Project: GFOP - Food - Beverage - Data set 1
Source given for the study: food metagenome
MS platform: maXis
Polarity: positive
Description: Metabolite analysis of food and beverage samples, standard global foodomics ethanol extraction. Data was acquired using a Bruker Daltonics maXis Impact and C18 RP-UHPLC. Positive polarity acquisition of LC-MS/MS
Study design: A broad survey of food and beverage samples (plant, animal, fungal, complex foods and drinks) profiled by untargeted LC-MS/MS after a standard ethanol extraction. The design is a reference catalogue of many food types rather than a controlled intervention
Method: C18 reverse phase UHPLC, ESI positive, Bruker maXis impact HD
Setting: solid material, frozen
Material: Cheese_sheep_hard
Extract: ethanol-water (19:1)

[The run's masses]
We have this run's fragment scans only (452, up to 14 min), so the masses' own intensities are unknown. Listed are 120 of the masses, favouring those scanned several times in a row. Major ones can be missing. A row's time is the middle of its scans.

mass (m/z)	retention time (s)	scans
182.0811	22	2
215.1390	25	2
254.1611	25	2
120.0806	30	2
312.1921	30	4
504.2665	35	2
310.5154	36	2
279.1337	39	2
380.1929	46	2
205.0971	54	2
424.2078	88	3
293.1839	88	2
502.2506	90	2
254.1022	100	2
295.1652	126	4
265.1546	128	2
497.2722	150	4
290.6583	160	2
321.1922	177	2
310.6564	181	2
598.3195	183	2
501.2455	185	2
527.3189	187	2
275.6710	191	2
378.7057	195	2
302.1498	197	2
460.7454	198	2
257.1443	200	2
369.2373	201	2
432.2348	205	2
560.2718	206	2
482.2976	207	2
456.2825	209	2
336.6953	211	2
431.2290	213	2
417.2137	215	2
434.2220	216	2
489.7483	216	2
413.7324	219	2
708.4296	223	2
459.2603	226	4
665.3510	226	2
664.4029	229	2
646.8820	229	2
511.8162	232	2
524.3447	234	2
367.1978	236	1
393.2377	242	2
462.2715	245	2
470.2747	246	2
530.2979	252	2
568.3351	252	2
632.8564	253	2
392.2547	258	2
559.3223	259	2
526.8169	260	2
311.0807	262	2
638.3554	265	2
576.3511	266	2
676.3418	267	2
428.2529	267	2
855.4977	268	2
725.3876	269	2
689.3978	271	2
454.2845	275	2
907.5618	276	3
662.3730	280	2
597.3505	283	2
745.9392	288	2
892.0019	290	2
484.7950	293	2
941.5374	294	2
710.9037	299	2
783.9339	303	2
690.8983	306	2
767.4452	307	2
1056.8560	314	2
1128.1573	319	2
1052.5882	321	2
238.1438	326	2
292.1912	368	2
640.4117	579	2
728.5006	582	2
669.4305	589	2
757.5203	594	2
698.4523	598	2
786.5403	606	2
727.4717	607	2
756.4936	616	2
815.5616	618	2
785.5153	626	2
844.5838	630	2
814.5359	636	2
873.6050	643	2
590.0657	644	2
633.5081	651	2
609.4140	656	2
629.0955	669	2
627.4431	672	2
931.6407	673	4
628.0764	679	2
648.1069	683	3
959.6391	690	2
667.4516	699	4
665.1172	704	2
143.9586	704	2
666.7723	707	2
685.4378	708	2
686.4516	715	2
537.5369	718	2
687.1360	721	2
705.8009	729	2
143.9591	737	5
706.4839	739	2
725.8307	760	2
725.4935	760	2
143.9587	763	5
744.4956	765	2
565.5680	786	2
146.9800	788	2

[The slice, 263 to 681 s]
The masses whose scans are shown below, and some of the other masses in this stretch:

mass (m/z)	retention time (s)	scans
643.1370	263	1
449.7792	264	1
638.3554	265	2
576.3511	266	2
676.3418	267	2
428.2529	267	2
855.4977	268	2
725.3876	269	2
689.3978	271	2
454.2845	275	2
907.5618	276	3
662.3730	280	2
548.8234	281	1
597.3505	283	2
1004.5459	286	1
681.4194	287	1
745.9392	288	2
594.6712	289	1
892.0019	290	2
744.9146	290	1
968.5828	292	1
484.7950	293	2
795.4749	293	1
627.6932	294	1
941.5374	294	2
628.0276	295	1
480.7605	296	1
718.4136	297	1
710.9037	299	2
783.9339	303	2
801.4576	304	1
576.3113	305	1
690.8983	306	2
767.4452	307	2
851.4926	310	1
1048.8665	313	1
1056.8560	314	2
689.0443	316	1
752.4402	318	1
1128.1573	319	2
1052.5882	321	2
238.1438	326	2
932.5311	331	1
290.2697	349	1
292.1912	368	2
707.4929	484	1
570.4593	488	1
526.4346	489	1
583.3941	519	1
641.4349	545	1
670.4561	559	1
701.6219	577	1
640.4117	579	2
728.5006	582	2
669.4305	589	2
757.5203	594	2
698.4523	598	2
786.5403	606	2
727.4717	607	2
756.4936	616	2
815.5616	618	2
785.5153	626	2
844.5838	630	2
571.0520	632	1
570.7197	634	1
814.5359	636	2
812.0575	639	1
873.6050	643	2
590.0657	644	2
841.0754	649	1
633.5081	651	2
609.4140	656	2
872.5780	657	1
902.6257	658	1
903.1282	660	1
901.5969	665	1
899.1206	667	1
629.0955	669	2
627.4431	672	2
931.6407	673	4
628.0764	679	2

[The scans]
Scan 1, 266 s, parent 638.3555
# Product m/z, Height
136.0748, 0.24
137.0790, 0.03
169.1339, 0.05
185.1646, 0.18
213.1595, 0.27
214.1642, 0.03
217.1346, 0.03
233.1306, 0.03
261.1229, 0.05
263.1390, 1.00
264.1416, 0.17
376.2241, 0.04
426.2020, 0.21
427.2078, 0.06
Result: Ion C34H48N5O7+, likely [M+H]+ of C34H47N5O7; structure open.
Assigned peaks: 136.0748 C8H10NO+; 169.1339 C9H17N2O+; 185.1646 C10H21N2O+; 213.1595 C11H21N2O2+; 261.1229 C14H17N2O3+; 263.1390 C14H19N2O3+; 426.2020 C23H28N3O5+

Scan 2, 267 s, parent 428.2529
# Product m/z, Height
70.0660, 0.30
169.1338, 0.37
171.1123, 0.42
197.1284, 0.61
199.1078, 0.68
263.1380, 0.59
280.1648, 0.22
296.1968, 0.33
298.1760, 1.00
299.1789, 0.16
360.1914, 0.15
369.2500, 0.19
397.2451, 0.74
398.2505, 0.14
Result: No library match. Formula: undetermined. Neutral losses: C5H8 to 360.1914. Small ions: 169.1338 C9H17N2O+, 70.0660 C4H8N+. Commonly read as 70.0660 (proline immonium), though other structures fit.

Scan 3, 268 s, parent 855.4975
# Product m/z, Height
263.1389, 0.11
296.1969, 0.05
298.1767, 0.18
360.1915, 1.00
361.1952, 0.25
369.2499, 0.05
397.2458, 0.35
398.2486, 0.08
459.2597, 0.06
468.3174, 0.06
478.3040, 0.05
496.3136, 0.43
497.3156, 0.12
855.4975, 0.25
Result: Tentatively CC(C)C(NC(=O)C(NC(=O)C1CCCN1C(=O)C(N)C(C)O)C(C)C)C(=O)NC(C(=O)N1CCCC1C(=O)N1CCCC1C(=O)NC(Cc1ccccc1)C(=O)O)C(C)C or a related isomer (C43H66N8O10, [M+H]+).
Assigned peaks: 263.1389 C14H19N2O3+; 296.1969 C15H26N3O3+; 855.4975 precursor

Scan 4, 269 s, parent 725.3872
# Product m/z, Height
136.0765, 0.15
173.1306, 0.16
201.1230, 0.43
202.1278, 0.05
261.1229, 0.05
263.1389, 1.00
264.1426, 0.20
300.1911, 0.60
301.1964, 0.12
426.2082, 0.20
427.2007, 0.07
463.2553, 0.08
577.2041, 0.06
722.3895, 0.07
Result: Ion C37H53N6O9+, likely [M+H]+ of C37H52N6O9; structure open.
Assigned peaks: 136.0765 C8H10NO+; 201.1230 C9H17N2O3+; 261.1229 C14H17N2O3+; 263.1389 C14H19N2O3+; 300.1911 C14H26N3O4+; 426.2082 C28H28NO3+; 427.2007 C27H27N2O3+; 463.2553 C23H35N4O6+
Possible structures for C37H52N6O9 [M+H]+ (probability): 10% CC(C)CC(NC(=O)C(N)CO)C(=O)NC(C(=O)NC(Cc1ccc(O)cc1)C(=O)N1CCCC1C(=O)NC(Cc1ccccc1)C(=O)O)C(C)C (in silico); 90% other

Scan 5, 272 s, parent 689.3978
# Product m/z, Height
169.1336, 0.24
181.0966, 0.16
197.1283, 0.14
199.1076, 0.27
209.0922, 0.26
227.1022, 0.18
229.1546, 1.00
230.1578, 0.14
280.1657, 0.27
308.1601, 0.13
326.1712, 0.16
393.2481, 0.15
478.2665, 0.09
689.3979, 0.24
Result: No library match. Formula: undetermined.

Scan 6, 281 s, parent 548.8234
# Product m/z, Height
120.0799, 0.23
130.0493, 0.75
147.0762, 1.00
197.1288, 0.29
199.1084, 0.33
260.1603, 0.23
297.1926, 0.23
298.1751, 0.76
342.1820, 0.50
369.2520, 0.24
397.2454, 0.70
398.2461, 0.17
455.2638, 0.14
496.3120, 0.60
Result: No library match. Formula: undetermined. Small ions: 147.0762 C5H11N2O3+, 130.0493 C5H8NO3+, 120.0799 C8H10N+. Commonly read as 120.0799 (phenylalanine immonium), though other structures fit.

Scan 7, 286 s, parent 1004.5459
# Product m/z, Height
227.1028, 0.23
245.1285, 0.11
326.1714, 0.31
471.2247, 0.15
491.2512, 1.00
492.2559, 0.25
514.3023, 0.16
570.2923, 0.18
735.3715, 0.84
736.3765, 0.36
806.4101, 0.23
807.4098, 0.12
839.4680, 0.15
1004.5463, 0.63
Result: Ion formula probably C51H74N9O12+.
Assigned peaks: 245.1285 C14H17N2O2+; 1004.5463 precursor

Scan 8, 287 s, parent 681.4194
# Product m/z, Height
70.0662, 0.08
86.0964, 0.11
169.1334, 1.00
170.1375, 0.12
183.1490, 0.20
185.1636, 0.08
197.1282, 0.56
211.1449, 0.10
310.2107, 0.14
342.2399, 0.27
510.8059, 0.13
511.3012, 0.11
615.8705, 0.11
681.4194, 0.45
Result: Ion formula probably C33H57N6O9+.
Assigned peaks: 86.0964 C5H12N+; 169.1334 C9H17N2O+; 183.1490 C10H19N2O+; 197.1282 C10H17N2O2+; 211.1449 C11H19N2O2+; 511.3012 C26H43N2O8+; 681.4194 precursor

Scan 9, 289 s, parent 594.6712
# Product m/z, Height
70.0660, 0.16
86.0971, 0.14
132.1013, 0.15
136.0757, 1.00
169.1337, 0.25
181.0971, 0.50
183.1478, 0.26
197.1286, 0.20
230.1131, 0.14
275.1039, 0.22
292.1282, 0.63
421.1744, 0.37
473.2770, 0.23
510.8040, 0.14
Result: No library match. Formula: undetermined. Small ions: 169.1337 C9H17N2O+, 86.0971 C5H12N+, 70.0660 C4H8N+. Commonly read as 70.0660 (proline immonium), though other structures fit.

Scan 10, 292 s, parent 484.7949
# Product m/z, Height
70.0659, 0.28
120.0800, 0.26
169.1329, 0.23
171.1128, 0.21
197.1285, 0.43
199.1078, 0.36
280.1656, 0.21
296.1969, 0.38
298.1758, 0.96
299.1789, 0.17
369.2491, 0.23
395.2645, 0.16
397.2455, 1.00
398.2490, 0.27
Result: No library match. Formula: undetermined. Small ions: 120.0800 C8H10N+, 70.0659 C4H8N+. Commonly read as 120.0800 (phenylalanine immonium), 70.0659 (proline immonium), though other structures fit.

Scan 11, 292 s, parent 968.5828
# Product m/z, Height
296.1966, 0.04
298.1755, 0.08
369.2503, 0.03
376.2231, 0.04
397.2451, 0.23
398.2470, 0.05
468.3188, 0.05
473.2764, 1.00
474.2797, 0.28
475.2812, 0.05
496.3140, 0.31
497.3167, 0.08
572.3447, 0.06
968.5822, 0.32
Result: Tentatively CC(C)CC(NC(=O)C(Cc1ccccc1)NC(=O)C1CCCN1C(=O)C1CCCN1C(=O)C(NC(=O)C(NC(=O)C(NC(=O)C1CCCN1C(=O)C(N)C(C)O)C(C)C)C(C)C)C(C)C)C(=O)O or a related isomer (C49H77N9O11, [M+H]+).
Possible structures for C49H77N9O11 [M+H]+ (probability): 38% CC(C)CC(NC(=O)C(Cc1ccccc1)NC(=O)C1CCCN1C(=O)C1CCCN1C(=O)C(NC(=O)C(NC(=O)C(NC(=O)C1CCCN1C(=O)C(N)C(C)O)C(C)C)C(C)C)C(C)C)C(=O)O; 62% other

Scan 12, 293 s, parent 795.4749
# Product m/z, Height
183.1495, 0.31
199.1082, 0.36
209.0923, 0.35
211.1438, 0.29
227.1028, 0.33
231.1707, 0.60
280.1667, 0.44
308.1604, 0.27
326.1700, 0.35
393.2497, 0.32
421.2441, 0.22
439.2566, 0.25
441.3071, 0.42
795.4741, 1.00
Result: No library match. Formula: undetermined.

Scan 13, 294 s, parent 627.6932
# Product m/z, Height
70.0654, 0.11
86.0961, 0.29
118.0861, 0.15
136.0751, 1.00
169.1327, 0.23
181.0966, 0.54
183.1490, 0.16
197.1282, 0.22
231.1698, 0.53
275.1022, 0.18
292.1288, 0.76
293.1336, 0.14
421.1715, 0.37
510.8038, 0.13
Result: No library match. Formula: undetermined. Small ions: 118.0861 C5H12NO2+, 86.0961 C5H12N+, 70.0654 C4H8N+. Commonly read as 86.0961 (leucine or isoleucine immonium), though other structures fit.

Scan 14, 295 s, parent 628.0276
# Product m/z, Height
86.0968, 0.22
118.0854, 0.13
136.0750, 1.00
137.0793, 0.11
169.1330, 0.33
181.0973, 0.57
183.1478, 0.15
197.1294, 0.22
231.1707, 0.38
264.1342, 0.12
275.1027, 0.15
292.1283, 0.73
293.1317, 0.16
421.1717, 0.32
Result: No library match. Formula: undetermined. Small ions: 118.0854 C5H12NO2+, 86.0968 C5H12N+. Commonly read as 86.0968 (leucine or isoleucine immonium), though other structures fit.

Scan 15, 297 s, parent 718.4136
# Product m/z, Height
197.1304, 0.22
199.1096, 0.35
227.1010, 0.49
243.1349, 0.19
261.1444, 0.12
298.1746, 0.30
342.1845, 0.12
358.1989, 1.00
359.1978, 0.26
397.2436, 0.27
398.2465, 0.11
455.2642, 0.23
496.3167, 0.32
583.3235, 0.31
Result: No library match. Candidate ion formulas, none certain: C37H61NNaO11+ 0.08.

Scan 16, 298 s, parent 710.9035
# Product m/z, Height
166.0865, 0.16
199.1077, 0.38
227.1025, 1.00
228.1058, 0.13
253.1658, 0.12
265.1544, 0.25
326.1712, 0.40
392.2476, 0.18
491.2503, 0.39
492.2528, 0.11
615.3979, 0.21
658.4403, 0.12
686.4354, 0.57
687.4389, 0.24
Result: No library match. Formula: undetermined.

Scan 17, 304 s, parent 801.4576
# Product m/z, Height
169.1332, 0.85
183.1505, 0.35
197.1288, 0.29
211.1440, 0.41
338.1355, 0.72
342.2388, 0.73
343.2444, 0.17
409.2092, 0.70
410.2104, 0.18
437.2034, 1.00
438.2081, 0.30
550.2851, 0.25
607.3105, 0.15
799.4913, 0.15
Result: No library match. Formula: undetermined.

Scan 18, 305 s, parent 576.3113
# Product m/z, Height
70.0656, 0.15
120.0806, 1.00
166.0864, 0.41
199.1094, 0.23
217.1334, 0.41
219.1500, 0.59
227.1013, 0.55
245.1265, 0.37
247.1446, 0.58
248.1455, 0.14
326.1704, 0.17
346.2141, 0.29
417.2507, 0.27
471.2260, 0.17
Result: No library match. Formula: undetermined. Small ions: 120.0806 C8H10N+, 70.0656 C4H8N+. Commonly read as 120.0806 (phenylalanine immonium), though other structures fit.

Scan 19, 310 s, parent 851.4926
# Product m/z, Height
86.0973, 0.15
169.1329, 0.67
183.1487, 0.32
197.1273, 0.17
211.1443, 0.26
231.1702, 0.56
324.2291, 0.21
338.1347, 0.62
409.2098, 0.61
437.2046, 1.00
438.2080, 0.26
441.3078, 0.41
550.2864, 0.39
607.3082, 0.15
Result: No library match. Formula: undetermined. Small ions: 86.0973 C5H12N+.

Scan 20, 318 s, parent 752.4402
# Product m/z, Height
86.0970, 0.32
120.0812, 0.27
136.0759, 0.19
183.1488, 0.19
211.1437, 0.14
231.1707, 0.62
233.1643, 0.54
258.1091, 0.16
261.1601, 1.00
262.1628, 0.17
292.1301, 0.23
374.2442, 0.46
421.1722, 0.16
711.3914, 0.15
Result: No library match. Formula: undetermined. Small ions: 136.0759 C8H10NO+, 120.0812 C8H10N+, 86.0970 C5H12N+. Commonly read as 136.0759 (tyrosine immonium), 120.0812 (phenylalanine immonium), 86.0970 (leucine or isoleucine immonium), though other structures fit.

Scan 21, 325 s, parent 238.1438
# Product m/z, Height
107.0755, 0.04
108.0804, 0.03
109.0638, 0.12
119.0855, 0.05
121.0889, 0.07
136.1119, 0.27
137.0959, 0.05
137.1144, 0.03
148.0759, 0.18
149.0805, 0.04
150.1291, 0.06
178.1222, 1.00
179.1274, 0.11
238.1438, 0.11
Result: Ion C13H20NO3+, likely [M+H]+ of C13H19NO3; structure open.
Assigned peaks: 109.0638 C7H9O+; 119.0855 C9H11+; 136.1119 C9H14N+; 137.0959 C9H13O+; 148.0759 C9H10NO+ (loss of C4H10O2); 178.1222 C11H16NO+ (loss of C2H4O2); 238.1438 precursor

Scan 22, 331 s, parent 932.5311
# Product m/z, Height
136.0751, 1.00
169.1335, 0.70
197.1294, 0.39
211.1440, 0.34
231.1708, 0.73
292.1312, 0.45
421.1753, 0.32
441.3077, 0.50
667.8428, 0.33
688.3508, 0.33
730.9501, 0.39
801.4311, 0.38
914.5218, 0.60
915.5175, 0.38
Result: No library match. Formula: undetermined. Neutral losses: H2O to 914.5218.

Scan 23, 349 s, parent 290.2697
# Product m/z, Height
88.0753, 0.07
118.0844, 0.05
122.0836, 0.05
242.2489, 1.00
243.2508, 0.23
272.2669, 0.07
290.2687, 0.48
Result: Ion C16H36NO3+, likely [M+H]+ of C16H35NO3; structure open.
Assigned peaks: 88.0753 C4H10NO+; 242.2489 C15H32NO+ (loss of CH4O2); 290.2687 precursor
Possible structures for C16H35NO3 [M+H]+ (probability): 46% N,N-bis(2-hydroxyethyl)dodecan-1-amine oxide, CCCCCCCCCCCC[N+]([O-])(CCO)CCO; 54% other

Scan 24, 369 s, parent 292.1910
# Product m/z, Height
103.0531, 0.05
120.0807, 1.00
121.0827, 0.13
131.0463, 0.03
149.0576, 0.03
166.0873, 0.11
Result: Putatively Phe-C8:0 (C17H25NO3, [M+H]+): CCCCCCCC(=O)NC(Cc1ccccc1)C(=O)O.
Assigned peaks: 103.0531 C8H7+; 120.0807 C8H10N+ phenylalanine immonium

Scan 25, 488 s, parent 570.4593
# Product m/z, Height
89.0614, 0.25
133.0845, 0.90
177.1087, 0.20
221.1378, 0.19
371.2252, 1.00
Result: Ion formula probably C29H64NO9+. A better scan would help confirm this.

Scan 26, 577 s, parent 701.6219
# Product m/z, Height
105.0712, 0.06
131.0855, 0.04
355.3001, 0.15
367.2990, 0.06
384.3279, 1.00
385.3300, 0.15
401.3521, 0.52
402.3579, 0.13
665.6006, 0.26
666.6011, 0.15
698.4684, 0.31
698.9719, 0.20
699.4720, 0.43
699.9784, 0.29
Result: Ion formula probably C44H81N2O4+.
Assigned peaks: 355.3001 C25H39O+; 367.2990 C26H39O+; 384.3279 C26H42NO+; 401.3521 C26H45N2O+; 665.6006 C44H77N2O2+ (loss of 2 H2O); 666.6011 C44H78N2O2+•
Possible structures for C44H80N2O4 [M+H]+ (probability): 28% CCCCCCC(O)CCCCCCCCCCC(=O)NCc1cccc(CNC(=O)CCCCCCCCCCC(O)CCCCCC)c1; 17% CCCCCCC(O)CCCCCCCCCCC(=O)NCc1ccc(CNC(=O)CCCCCCCCCCC(O)CCCCCC)cc1; 3% CCCCCCCC(O)CCCCCCCCCC(=O)NCc1cccc(CNC(=O)CCCCCCCCCC(O)CCCCCCC)c1; 52% other

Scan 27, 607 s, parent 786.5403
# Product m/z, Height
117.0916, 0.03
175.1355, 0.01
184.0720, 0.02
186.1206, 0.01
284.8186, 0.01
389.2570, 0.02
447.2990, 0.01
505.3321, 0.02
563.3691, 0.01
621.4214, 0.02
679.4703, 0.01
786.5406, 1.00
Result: Probably PC O-36:6, C44H78NO7P, as [M+Na]+. Another ion of the same compound would help confirm this.
Assigned peaks: 117.0916 C6H13O2+; 175.1355 C12H17N+•; 505.3321 C29H48NO4P+•; 621.4214 C34H63NaO6P+; 786.5406 precursor

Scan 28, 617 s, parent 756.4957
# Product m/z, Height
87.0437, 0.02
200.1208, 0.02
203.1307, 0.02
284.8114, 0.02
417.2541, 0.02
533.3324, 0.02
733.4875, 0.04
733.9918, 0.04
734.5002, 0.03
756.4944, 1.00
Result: Ion formula probably C44H71NO7P+. A better scan would help confirm this.

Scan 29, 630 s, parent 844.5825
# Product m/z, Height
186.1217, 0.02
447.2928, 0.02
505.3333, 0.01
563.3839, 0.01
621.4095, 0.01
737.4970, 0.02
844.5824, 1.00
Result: Ion formula probably C49H83NO8P+. A better scan would help confirm this.

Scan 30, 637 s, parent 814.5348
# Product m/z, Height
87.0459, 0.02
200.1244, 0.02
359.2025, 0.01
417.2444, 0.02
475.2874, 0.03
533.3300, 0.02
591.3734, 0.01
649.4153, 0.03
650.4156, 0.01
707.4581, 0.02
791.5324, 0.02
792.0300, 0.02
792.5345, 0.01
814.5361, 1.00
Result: Ion formula probably C47H77NO8P+. A better scan would help confirm this.

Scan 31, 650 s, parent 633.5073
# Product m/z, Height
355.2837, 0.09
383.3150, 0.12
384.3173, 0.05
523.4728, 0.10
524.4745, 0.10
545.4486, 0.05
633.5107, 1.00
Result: Ion C37H70NaO6+, likely [M+Na]+ of C37H70O6; structure open.
Assigned peaks: 523.4728 C33H63O4+; 633.5107 precursor

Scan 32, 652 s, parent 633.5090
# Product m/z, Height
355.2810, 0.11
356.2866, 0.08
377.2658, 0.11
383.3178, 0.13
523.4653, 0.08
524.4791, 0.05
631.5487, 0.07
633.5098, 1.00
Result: Composition C37H70NaO6+; not identified further. A better scan would help confirm this.

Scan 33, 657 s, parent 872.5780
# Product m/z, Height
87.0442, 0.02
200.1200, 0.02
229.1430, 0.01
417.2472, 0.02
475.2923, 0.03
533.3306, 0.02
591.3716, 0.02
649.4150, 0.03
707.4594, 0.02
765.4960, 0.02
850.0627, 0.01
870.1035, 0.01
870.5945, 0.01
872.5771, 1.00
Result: Ion formula probably C50H83NO9P+. A better scan would help confirm this.

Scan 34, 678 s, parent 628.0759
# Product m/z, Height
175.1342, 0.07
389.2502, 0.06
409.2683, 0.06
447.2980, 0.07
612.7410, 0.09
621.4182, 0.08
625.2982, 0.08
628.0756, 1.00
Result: Reads as inorganic or metal-containing ion. A better scan would help confirm this.

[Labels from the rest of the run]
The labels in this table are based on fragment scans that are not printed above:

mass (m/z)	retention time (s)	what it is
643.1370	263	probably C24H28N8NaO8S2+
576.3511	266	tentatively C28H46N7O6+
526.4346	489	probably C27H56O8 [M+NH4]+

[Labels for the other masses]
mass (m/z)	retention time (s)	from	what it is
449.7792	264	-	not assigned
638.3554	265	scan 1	probably C34H47N5O7 [M+H]+
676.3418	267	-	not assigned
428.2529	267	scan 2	not assigned
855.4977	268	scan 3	tentatively CC(C)C(NC(=O)C(NC(=O)C1CCCN1C(=O)C(N)C(C)O)C(C)C)C(=O)NC(C(=O)N1CCCC1C(=O)N1CCCC1C(=O)NC(Cc1ccccc1)C(=O)O)C(C)C or an isomer, C43H66N8O10 [M+H]+
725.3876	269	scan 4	probably C37H52N6O9 [M+H]+
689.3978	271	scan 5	not assigned
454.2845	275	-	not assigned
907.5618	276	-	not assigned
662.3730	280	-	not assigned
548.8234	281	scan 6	not assigned
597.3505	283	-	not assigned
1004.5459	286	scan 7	tentatively C51H74N9O12+
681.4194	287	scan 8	tentatively C33H57N6O9+
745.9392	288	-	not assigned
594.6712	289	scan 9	not assigned
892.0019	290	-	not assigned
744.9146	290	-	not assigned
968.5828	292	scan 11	tentatively CC(C)CC(NC(=O)C(Cc1ccccc1)NC(=O)C1CCCN1C(=O)C1CCCN1C(=O)C(NC(=O)C(NC(=O)C(NC(=O)C1CCCN1C(=O)C(N)C(C)O)C(C)C)C(C)C)C(C)C)C(=O)O or an isomer, C49H77N9O11 [M+H]+
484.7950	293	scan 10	not assigned
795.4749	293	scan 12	not assigned
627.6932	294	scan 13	not assigned
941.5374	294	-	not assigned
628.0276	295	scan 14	not assigned
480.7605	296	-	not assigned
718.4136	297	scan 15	not assigned
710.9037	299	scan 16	not assigned
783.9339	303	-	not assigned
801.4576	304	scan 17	not assigned
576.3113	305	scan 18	not assigned
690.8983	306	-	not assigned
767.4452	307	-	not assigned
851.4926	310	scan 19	not assigned
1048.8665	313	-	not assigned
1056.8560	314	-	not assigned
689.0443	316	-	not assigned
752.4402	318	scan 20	not assigned
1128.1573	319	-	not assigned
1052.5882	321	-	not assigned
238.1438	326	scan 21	probably C13H19NO3 [M+H]+
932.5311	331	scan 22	not assigned
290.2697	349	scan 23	probably C16H35NO3 [M+H]+
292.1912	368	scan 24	putatively Phe-C8:0, C17H25NO3 [M+H]+
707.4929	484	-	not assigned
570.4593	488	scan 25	tentatively C29H64NO9+
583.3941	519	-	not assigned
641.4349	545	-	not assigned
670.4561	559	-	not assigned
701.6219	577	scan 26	tentatively C44H81N2O4+
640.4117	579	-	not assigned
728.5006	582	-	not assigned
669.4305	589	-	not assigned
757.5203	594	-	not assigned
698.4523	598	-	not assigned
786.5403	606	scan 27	likely PC O-36:6, C44H78NO7P [M+Na]+
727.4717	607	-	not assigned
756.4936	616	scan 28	tentatively C44H71NO7P+
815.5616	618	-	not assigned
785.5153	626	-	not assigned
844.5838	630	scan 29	tentatively C49H83NO8P+
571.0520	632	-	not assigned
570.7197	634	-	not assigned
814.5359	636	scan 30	tentatively C47H77NO8P+
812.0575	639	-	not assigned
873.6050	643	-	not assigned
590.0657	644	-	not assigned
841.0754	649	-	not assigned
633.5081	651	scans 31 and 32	probably C37H70O6 [M+Na]+
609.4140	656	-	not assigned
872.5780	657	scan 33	tentatively C50H83NO9P+
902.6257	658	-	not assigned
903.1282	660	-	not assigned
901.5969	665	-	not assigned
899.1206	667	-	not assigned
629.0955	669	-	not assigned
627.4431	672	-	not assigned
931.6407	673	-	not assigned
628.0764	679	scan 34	probably an inorganic or metal-containing ion